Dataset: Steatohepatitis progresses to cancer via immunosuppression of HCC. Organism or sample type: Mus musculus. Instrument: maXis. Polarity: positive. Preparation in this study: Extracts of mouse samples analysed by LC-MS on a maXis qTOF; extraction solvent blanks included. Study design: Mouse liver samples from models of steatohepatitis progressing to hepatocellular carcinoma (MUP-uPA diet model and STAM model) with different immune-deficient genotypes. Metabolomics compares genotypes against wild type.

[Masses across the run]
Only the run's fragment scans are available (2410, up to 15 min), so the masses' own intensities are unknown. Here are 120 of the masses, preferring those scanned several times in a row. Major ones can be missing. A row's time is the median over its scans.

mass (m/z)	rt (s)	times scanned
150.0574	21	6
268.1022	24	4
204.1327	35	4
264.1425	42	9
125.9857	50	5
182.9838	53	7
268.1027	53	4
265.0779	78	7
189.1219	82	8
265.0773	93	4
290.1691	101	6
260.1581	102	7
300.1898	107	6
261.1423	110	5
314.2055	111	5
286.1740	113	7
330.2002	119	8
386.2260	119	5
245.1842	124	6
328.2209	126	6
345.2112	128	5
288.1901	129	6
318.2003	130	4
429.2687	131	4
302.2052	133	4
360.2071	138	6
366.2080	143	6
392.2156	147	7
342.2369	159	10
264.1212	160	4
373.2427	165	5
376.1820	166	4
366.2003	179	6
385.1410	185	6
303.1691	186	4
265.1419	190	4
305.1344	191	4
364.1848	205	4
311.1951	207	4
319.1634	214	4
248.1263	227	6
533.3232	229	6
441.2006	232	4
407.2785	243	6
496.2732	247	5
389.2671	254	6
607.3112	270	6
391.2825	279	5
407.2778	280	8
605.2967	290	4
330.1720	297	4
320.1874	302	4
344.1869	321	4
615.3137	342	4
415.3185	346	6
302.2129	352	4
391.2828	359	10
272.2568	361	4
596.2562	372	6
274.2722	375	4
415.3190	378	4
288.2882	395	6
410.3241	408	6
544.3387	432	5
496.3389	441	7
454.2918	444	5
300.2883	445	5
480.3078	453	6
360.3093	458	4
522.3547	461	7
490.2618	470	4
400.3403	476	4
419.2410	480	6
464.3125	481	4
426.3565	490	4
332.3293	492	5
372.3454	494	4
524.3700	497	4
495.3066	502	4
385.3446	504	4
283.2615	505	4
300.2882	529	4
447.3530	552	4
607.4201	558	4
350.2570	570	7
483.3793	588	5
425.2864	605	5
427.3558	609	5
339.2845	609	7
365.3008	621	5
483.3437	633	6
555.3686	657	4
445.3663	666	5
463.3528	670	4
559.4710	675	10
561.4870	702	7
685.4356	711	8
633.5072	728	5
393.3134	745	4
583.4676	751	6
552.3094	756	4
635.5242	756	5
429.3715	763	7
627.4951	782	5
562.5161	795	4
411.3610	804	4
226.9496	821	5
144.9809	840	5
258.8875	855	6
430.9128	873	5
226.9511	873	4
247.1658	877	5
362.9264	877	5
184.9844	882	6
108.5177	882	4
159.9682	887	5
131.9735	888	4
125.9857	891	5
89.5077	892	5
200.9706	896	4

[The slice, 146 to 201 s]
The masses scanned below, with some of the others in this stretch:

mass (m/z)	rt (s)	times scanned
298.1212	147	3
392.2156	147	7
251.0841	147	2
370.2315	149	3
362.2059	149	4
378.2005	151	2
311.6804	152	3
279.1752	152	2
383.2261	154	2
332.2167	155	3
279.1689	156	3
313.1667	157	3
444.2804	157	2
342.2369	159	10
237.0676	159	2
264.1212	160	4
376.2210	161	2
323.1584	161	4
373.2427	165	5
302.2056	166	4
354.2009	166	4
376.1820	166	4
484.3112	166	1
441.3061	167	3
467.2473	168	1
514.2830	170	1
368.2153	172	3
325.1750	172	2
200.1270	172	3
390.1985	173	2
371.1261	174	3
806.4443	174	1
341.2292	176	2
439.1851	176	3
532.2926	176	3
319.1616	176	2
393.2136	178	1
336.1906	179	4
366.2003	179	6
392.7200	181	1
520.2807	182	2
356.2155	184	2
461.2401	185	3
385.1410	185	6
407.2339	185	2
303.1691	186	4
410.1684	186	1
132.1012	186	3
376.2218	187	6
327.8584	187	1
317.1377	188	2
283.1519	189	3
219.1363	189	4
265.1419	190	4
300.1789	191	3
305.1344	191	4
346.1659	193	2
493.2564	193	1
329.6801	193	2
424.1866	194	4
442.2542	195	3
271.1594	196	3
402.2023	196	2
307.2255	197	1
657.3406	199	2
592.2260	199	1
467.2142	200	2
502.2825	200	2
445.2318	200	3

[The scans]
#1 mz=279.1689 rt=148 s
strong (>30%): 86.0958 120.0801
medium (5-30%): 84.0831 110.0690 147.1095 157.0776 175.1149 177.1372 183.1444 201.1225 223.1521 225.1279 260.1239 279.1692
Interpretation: C15H23N2O3+; most likely C15H22N2O3 as [M+H]+. No structure assigned. This scan alone may not settle the call. Estimated probability 0.84.
Fragment ions: 86.0958: C5H12N+; 120.0801: C8H10N+; 177.1372: C11H17N2+; 201.1225: C9H17N2O3+; 279.1692: precursor

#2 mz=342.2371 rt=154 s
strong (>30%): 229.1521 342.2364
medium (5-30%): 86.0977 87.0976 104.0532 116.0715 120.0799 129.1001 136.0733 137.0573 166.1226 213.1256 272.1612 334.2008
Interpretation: Likely diprotin A, CCC(C)C(N)C(=O)N1CCCC1C(=O)NC(C(=O)O)C(C)CC or a close isomer (C17H31N3O4, [M+H]+). This scan alone may not settle the call. Estimated probability 0.75.
Fragment ions: 116.0715: C5H10NO2+; 120.0799: C8H10N+; 129.1001: C6H13N2O+; 136.0733: C8H10NO+; 166.1226: C10H16NO+; 213.1256: C15H17O+; 229.1521: C11H21N2O3+; 272.1612: C12H22N3O4+; 342.2364: precursor
Ranked candidates for C17H31N3O4 [M+H]+: 18% diprotin A, CCC(C)C(N)C(=O)N1CCCC1C(=O)NC(C(=O)O)C(C)CC; 3% Leu-Pro-Ile, CCC(C)C(NC(=O)C1CCCN1C(=O)C(N)CC(C)C)C(=O)O; 79% other

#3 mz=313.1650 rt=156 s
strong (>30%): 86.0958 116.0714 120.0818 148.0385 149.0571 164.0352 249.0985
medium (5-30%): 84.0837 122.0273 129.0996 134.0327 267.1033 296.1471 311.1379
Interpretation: By mass alone: 116.0714 C5H10NO2+, 86.0958 C5H12N+. Tentative formulas, best first: C17H21N4O2+, score 0.26. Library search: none.

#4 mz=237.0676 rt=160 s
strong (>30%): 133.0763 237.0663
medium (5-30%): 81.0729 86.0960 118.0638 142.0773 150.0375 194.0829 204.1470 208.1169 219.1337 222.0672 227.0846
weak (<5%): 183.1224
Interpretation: Ion formula probably C11H13N2O2S+. This scan alone may not settle the call.

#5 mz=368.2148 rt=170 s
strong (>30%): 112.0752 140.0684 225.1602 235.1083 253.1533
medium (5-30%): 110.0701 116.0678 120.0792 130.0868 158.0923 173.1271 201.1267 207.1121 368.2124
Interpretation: C18H30N3O5+; most likely C18H29N3O5 as [M+H]+. No structure assigned. This scan alone may not settle the call. Estimated probability 0.71.
Fragment ions: 110.0701: C5H8N3+; 112.0752: C6H10NO+; 120.0792: C8H10N+; 130.0868: C6H12NO2+; 140.0684: C7H10NO2+; 158.0923: C6H12N3O2+; 173.1271: C8H17N2O2+; 201.1267: C14H17O+; 207.1121: C11H15N2O2+; 253.1533: C13H21N2O3+; 368.2124: precursor

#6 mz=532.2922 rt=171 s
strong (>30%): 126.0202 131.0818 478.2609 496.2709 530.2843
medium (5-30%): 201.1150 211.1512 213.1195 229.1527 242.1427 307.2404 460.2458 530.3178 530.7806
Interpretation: Ion formula probably C26H46NO8S+. This ion alone may not settle the call. Estimated probability 0.74.
Fragment ions: 126.0202: C2H8NO3S+; 211.1512: C13H23S+; 478.2609: C26H40NO5S+; 496.2709: C26H42NO6S+

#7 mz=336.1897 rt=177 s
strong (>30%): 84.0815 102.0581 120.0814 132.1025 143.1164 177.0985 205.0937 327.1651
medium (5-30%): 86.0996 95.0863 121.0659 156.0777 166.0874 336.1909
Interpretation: Tentatively Gly-Leu-Phe, CC(C)CC(NC(=O)CN)C(=O)NC(Cc1ccccc1)C(=O)O or a related isomer (C17H25N3O4, [M+H]+). This scan alone may not settle the call. Estimated probability 0.51.
Fragment ions: 84.0815: C5H10N+; 95.0863: C7H11+; 120.0814: C8H10N+; 132.1025: C6H14NO2+; 143.1164: C7H15N2O+; 205.0937: C11H13N2O2+; 336.1909: precursor

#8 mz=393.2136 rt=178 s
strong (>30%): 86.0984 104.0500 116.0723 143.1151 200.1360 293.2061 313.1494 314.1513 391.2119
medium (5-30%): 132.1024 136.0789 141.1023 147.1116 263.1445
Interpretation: Ion formula probably C19H29N4O5+. This scan alone may not settle the call. Estimated probability 0.80.
Fragment ions: 104.0500: C7H6N+; 132.1024: C6H14NO2+; 141.1023: C7H13N2O+; 147.1116: C6H15N2O2+; 200.1360: C9H18N3O2+
Ranked candidates for C19H28N4O5 [M+H]+: 7% CC(C)CC(NC(=O)C(Cc1ccccc1)NC(=O)CNC(=O)CN)C(=O)O; 4% Asn-Phe-Leu, CC(C)CC(NC(=O)C(Cc1ccccc1)NC(=O)C(N)CC(N)=O)C(=O)O; 3% Asn-Phe-Ile, CCC(C)C(NC(=O)C(Cc1ccccc1)NC(=O)C(N)CC(N)=O)C(=O)O; 86% other

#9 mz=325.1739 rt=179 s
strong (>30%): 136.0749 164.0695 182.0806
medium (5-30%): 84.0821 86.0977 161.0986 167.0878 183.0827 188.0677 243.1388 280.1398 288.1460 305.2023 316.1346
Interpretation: Ion formula probably C16H25N2O5+. This ion alone may not settle the call. Estimated probability 0.66.
Fragment ions: 136.0749: C8H10NO+; 164.0695: C9H10NO2+; 182.0806: C9H12NO3+

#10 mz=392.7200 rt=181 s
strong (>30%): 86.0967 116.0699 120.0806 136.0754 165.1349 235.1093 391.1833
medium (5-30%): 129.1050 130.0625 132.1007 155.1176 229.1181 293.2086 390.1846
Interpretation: By mass alone: 120.0806 C8H10N+, 116.0699 C5H10NO2+, 86.0967 C5H12N+. Formula: undetermined. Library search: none.

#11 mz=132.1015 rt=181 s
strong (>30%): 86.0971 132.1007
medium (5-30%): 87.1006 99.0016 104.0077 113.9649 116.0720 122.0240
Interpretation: Tentatively Leucine, CC(C)CC(N)C(=O)O or a related isomer (C6H13NO2, [M+H]+). Estimated probability 0.57. Likely class: Carboxylic acids and derivatives. This scan alone may not settle the call.
Fragment ions: 86.0971: C5H12N+; 132.1007: precursor

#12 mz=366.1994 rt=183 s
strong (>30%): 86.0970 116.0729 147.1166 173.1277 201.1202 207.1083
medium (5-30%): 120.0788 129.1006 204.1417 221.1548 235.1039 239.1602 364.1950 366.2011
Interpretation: C18H28N3O5+; most likely C18H27N3O5 as [M+H]+. No structure assigned. This scan alone may not settle the call. Estimated probability 0.70.
Fragment ions: 86.0970: C5H12N+; 120.0788: C8H10N+; 129.1006: C6H13N2O+; 147.1166: C11H15+; 173.1277: C8H17N2O2+; 201.1202: C9H17N2O3+; 235.1039: C12H15N2O3+; 366.2011: precursor
Ranked candidates for C18H27N3O5 [M+H]+: 12% Leu-Ser-Phe, CC(C)CC(N)C(=O)NC(CO)C(=O)NC(Cc1ccccc1)C(=O)O; 10% Ser-Leu-Phe, CC(C)CC(NC(=O)C(N)CO)C(=O)NC(Cc1ccccc1)C(=O)O; 8% Ser-Ile-Phe, CCC(C)C(NC(=O)C(N)CO)C(=O)NC(Cc1ccccc1)C(=O)O; 6% Thr-Val-Phe, CC(C)C(NC(=O)C(N)C(C)O)C(=O)NC(Cc1ccccc1)C(=O)O; 3% CC(C)CC(NC(=O)C(O)CN)C(=O)NC(Cc1ccccc1)C(=O)O; 61% other

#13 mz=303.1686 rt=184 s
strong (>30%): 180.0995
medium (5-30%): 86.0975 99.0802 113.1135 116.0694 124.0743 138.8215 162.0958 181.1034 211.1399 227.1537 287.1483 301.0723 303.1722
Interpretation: C17H23N2O3+; most likely C17H22N2O3 as [M+H]+. No structure assigned. This scan alone may not settle the call. Estimated probability 0.86.
Fragment ions: 86.0975: C5H12N+; 99.0802: C6H11O+; 116.0694: C5H10NO2+; 124.0743: C7H10NO+; 180.0995: C10H14NO2+; 227.1537: C15H19N2+

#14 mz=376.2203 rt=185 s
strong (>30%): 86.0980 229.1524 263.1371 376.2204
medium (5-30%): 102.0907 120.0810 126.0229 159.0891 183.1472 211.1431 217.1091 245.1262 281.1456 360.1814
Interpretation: C20H30N3O4+; most likely C20H29N3O4 as [M+H]+. No structure assigned. This scan alone may not settle the call. Estimated probability 0.72.
Fragment ions: 102.0907: C5H12NO+; 120.0810: C8H10N+; 159.0891: C10H11N2+; 183.1472: C10H19N2O+; 211.1431: C11H19N2O2+; 229.1524: C11H21N2O3+; 245.1262: C14H17N2O2+; 263.1371: C14H19N2O3+; 281.1456: C14H21N2O4+; 376.2204: precursor
Ranked candidates for C20H29N3O4 [M+H]+: 10% Phe-Pro-Ile, CCC(C)C(NC(=O)C1CCCN1C(=O)C(N)Cc1ccccc1)C(=O)O; 5% Leu-Pro-Phe, CC(C)CC(N)C(=O)N1CCCC1C(=O)NC(Cc1ccccc1)C(=O)O; 4% Ile-Phe-Pro, CCC(C)C(N)C(=O)NC(Cc1ccccc1)C(=O)N1CCCC1C(=O)O; 4% Leu-Phe-Pro, CC(C)CC(N)C(=O)NC(Cc1ccccc1)C(=O)N1CCCC1C(=O)O; 77% other

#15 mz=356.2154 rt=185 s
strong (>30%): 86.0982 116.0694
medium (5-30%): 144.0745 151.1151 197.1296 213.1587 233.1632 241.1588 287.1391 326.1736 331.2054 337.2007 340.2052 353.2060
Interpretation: Ion formula probably C17H30N3O5+. This scan alone may not settle the call. Estimated probability 0.77.
Fragment ions: 116.0694: C5H10NO2+; 144.0745: C5H10N3O2+; 197.1296: C15H17+; 213.1587: C11H21N2O2+; 233.1632: C14H21N2O+

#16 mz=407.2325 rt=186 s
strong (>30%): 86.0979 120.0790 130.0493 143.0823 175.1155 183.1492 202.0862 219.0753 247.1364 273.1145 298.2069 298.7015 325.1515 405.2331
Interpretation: Ion formula probably C20H31N4O5+. This scan alone may not settle the call. Estimated probability 0.64.
Fragment ions: 120.0790: C8H10N+; 130.0493: C5H8NO3+; 143.0823: C6H11N2O2+; 183.1492: C10H19N2O+; 202.0862: C12H12NO2+; 219.0753: C11H11N2O3+; 247.1364: C9H19N4O4+

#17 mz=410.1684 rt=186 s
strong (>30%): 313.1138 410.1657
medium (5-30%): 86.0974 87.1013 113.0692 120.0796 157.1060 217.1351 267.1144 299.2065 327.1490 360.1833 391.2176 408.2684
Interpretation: Ion formula probably C20H25N3NaO5+. This ion alone may not settle the call.

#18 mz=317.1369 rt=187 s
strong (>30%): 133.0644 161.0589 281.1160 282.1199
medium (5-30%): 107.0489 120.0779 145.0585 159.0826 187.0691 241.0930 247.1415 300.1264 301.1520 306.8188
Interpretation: Mass differences fit 2 H2O to 281.1160. By mass alone: 145.0585 C5H9N2O3+. Tentative formulas, best first: C12H22N4O4P+, score 0.11. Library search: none.

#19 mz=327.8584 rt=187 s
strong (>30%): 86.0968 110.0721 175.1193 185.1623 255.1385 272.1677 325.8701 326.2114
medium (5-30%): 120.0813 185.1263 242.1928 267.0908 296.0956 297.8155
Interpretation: By mass alone: 86.0968 C5H12N+. Formula: undetermined. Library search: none.

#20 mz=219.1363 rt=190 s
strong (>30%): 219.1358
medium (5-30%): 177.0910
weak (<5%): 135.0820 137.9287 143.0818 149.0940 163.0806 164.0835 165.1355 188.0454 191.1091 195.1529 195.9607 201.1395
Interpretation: Composition C14H19O2+; not identified further. This scan alone may not settle the call.

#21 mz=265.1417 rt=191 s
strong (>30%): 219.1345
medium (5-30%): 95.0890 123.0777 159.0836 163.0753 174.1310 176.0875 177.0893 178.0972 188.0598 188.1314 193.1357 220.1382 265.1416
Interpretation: C15H21O4+; most likely C15H20O4 as [M+H]+. No structure assigned. This scan alone may not settle the call. Estimated probability 0.76.
Fragment ions: 163.0753: C10H11O2+; 177.0893: C11H13O2+; 219.1345: C14H19O2+; 265.1416: precursor

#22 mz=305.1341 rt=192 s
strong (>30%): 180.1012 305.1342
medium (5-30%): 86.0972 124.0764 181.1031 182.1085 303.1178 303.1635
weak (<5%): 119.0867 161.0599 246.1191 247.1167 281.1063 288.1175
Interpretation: By mass alone: 124.0764 C7H10NO+, 86.0972 C5H12N+. Formula: undetermined. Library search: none.

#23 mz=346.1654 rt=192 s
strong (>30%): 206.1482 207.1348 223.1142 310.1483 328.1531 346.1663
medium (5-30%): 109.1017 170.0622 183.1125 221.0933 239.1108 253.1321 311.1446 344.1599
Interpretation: Ion formula probably C19H24NO5+. This ion alone may not settle the call.

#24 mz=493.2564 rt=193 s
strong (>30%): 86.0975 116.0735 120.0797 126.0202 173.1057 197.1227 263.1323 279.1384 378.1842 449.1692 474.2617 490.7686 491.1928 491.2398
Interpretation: By mass alone: 86.0975 C5H12N+. Formula: undetermined. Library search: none.

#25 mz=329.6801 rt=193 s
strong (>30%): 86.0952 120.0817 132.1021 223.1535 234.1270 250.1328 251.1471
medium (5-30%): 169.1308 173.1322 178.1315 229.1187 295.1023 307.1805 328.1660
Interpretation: By mass alone: 86.0952 C5H12N+. Formula: undetermined. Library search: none.

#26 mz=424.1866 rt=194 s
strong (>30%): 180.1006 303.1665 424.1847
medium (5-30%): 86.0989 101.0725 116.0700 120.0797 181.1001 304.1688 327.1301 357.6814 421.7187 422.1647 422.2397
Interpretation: By mass alone: 116.0700 C5H10NO2+. Tentative formulas, best first: C23H26N3O5+, score 0.12. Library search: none.

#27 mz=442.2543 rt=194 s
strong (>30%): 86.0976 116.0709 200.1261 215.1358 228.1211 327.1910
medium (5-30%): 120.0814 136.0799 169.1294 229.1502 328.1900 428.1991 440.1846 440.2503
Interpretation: Tentatively COC(=O)CCC(=O)NC(CC(C)C)C(=O)NC(C(=O)N1CCCC1C(=O)O)C(C)C or a related isomer (C21H35N3O7, [M+H]+). Estimated probability 0.51.
Fragment ions: 86.0976: C5H12N+; 116.0709: C5H10NO2+; 120.0814: C8H10N+; 200.1261: C10H18NO3+; 215.1358: C10H19N2O3+; 228.1211: C11H18NO4+; 327.1910: C16H27N2O5+; 328.1900: C20H26NO3+
Ranked candidates for C21H35N3O7 [M+H]+: 11% COC(=O)CCC(=O)NC(CC(C)C)C(=O)NC(C(=O)N1CCCC1C(=O)O)C(C)C; 3% CC(C)CC(NC(=O)CCCC(=O)O)C(=O)NC(C(=O)N1CCCC1C(=O)O)C(C)C (in silico); 86% other

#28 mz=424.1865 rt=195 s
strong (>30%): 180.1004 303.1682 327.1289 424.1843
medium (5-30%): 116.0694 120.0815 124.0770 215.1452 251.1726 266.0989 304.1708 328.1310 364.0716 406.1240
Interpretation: By mass alone: 116.0694 C5H10NO2+. Formula: undetermined. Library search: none.

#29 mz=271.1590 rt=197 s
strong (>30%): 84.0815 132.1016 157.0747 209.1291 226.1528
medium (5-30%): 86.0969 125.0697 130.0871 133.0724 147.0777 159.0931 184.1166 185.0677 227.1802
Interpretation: By mass alone: 86.0969 C5H12N+, 84.0815 C5H10N+. Formula: undetermined. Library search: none.

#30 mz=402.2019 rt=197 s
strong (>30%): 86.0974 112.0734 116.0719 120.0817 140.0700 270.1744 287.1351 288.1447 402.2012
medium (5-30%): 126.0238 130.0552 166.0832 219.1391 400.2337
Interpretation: C21H28N3O5+; most likely C21H27N3O5 as [M+H]+. No structure assigned. This scan alone may not settle the call. Estimated probability 0.74.
Fragment ions: 86.0974: C5H12N+; 112.0734: C6H10NO+; 120.0817: C8H10N+; 140.0700: C7H10NO2+; 287.1351: C16H19N2O3+; 402.2012: precursor
Ranked candidates for C21H27N3O5 [M+H]+: 16% COc1ccc2c(c1)cc(C(=O)NC(C(=O)N1CCCC1C(=O)O)C(C)C)n2C; 6% CC(=O)N1CCCC1C(=O)NC(Cc1ccccc1)C(=O)N1CCCC1C(=O)O (in silico); 78% other

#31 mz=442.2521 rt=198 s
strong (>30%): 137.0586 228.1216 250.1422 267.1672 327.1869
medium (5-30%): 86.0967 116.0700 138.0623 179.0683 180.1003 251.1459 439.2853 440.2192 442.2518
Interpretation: Tentatively COC(=O)CCC(=O)NC(CC(C)C)C(=O)NC(C(=O)N1CCCC1C(=O)O)C(C)C or a related isomer (C21H35N3O7, [M+H]+). Estimated probability 0.51. Likely class: Carboxylic acids and derivatives. This scan alone may not settle the call.
Fragment ions: 86.0967: C5H12N+; 116.0700: C5H10NO2+; 137.0586: C8H9O2+; 179.0683: C10H11O3+; 180.1003: C10H14NO2+; 228.1216: C11H18NO4+; 250.1422: C14H20NO3+; 267.1672: C14H23N2O3+; 327.1869: C16H27N2O5+; 442.2518: precursor
Ranked candidates for C21H35N3O7 [M+H]+: 9% COC(=O)CCC(=O)NC(CC(C)C)C(=O)NC(C(=O)N1CCCC1C(=O)O)C(C)C; 3% CC(C)CC(NC(=O)CCCC(=O)O)C(=O)NC(C(=O)N1CCCC1C(=O)O)C(C)C (in silico); 88% other

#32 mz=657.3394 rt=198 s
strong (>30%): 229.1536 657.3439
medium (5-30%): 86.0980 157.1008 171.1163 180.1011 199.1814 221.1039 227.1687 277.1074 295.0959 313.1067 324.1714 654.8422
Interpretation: By mass alone: 171.1163 C13H15+, 157.1008 C12H13+. Formula: undetermined. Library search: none.

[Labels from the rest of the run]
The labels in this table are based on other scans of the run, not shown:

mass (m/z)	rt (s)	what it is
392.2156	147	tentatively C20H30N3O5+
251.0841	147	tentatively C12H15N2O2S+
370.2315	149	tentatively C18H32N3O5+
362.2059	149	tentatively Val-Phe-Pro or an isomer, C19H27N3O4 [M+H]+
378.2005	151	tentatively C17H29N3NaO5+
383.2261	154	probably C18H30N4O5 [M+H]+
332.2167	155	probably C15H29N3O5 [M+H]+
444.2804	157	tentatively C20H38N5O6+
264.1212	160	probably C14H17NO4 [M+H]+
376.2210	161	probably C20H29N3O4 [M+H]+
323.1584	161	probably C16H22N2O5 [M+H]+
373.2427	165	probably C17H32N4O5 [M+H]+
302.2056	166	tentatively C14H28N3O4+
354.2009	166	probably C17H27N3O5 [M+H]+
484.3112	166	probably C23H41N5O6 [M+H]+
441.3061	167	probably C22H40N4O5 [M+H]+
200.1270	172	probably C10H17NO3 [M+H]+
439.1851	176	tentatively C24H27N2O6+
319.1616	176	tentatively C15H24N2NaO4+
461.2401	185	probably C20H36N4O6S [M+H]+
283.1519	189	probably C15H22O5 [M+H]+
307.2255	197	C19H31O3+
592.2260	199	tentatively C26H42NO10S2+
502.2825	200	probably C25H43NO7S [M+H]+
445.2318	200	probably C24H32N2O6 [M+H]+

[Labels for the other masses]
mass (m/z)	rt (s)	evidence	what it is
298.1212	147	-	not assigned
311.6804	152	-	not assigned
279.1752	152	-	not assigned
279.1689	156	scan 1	probably C15H22N2O3 [M+H]+
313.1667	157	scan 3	not assigned
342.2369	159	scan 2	likely diprotin A or an isomer, C17H31N3O4 [M+H]+
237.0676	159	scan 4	tentatively C11H13N2O2S+
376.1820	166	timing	probably [M+Na]+ of the molecule that gives 354.2009 (C17H27N3O5)
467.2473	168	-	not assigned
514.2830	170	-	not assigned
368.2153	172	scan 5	probably C18H29N3O5 [M+H]+
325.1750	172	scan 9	tentatively C16H25N2O5+
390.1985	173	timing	probably [M+Na]+ of the molecule that gives 368.2153 (C18H29N3O5)
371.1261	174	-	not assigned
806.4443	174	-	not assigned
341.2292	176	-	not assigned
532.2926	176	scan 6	tentatively C26H46NO8S+
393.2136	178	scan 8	tentatively C19H29N4O5+
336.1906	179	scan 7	tentatively Gly-Leu-Phe or an isomer, C17H25N3O4 [M+H]+
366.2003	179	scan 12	probably C18H27N3O5 [M+H]+
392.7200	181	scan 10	not assigned
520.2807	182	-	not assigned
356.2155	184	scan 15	tentatively C17H30N3O5+
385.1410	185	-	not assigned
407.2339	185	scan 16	tentatively C20H31N4O5+
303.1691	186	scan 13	probably C17H22N2O3 [M+H]+
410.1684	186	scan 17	tentatively C20H25N3NaO5+
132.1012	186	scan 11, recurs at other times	tentatively Leucine or an isomer, C6H13NO2 [M+H]+ (perhaps background, or a peak's tail)
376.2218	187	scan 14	probably C20H29N3O4 [M+H]+
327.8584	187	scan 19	not assigned
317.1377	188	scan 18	not assigned
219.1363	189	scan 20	probably C14H19O2+
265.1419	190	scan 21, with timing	probably [M+H-H2O]+ of the molecule that gives 283.1519 (C15H22O5)
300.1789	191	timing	probably [M+NH4]+ of the molecule that gives 283.1519 (C15H22O5)
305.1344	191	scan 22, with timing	probably [M+Na]+ of the molecule that gives 283.1519 (C15H22O5)
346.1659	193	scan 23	tentatively C19H24NO5+
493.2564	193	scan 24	not assigned
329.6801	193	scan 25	not assigned
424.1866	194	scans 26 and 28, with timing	probably [M+Na]+ of the molecule that gives 402.2023 (C21H27N3O5)
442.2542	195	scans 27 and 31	tentatively COC(=O)CCC(=O)NC(CC(C)C)C(=O)NC(C(=O)N1CCCC1C(=O)O)C(C)C or an isomer, C21H35N3O7 [M+H]+
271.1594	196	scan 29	not assigned
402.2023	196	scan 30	probably C21H27N3O5 [M+H]+
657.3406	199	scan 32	not assigned
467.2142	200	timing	probably [M+Na]+ of the molecule that gives 445.2318 (C24H32N2O6)

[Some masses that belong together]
- At 166 s, 2 masses probably come from one molecule, C17H27N3O5: 354.2009 [M+H]+ and 376.1820 [M+Na]+.
- At 172 s, 2 masses probably come from one molecule, C18H29N3O5: 368.2153 [M+H]+ and 390.1985 [M+Na]+.
- At 189 s, 4 masses probably come from one molecule, C15H22O5: 283.1519 [M+H]+, 305.1344 [M+Na]+, 300.1789 [M+NH4]+ and 265.1419 [M+H-H2O]+.
- At 196 s, 2 masses probably come from one molecule, C21H27N3O5: 402.2023 [M+H]+ and 424.1866 [M+Na]+.
- At 200 s, 2 masses probably come from one molecule, C24H32N2O6: 445.2318 [M+H]+ and 467.2142 [M+Na]+.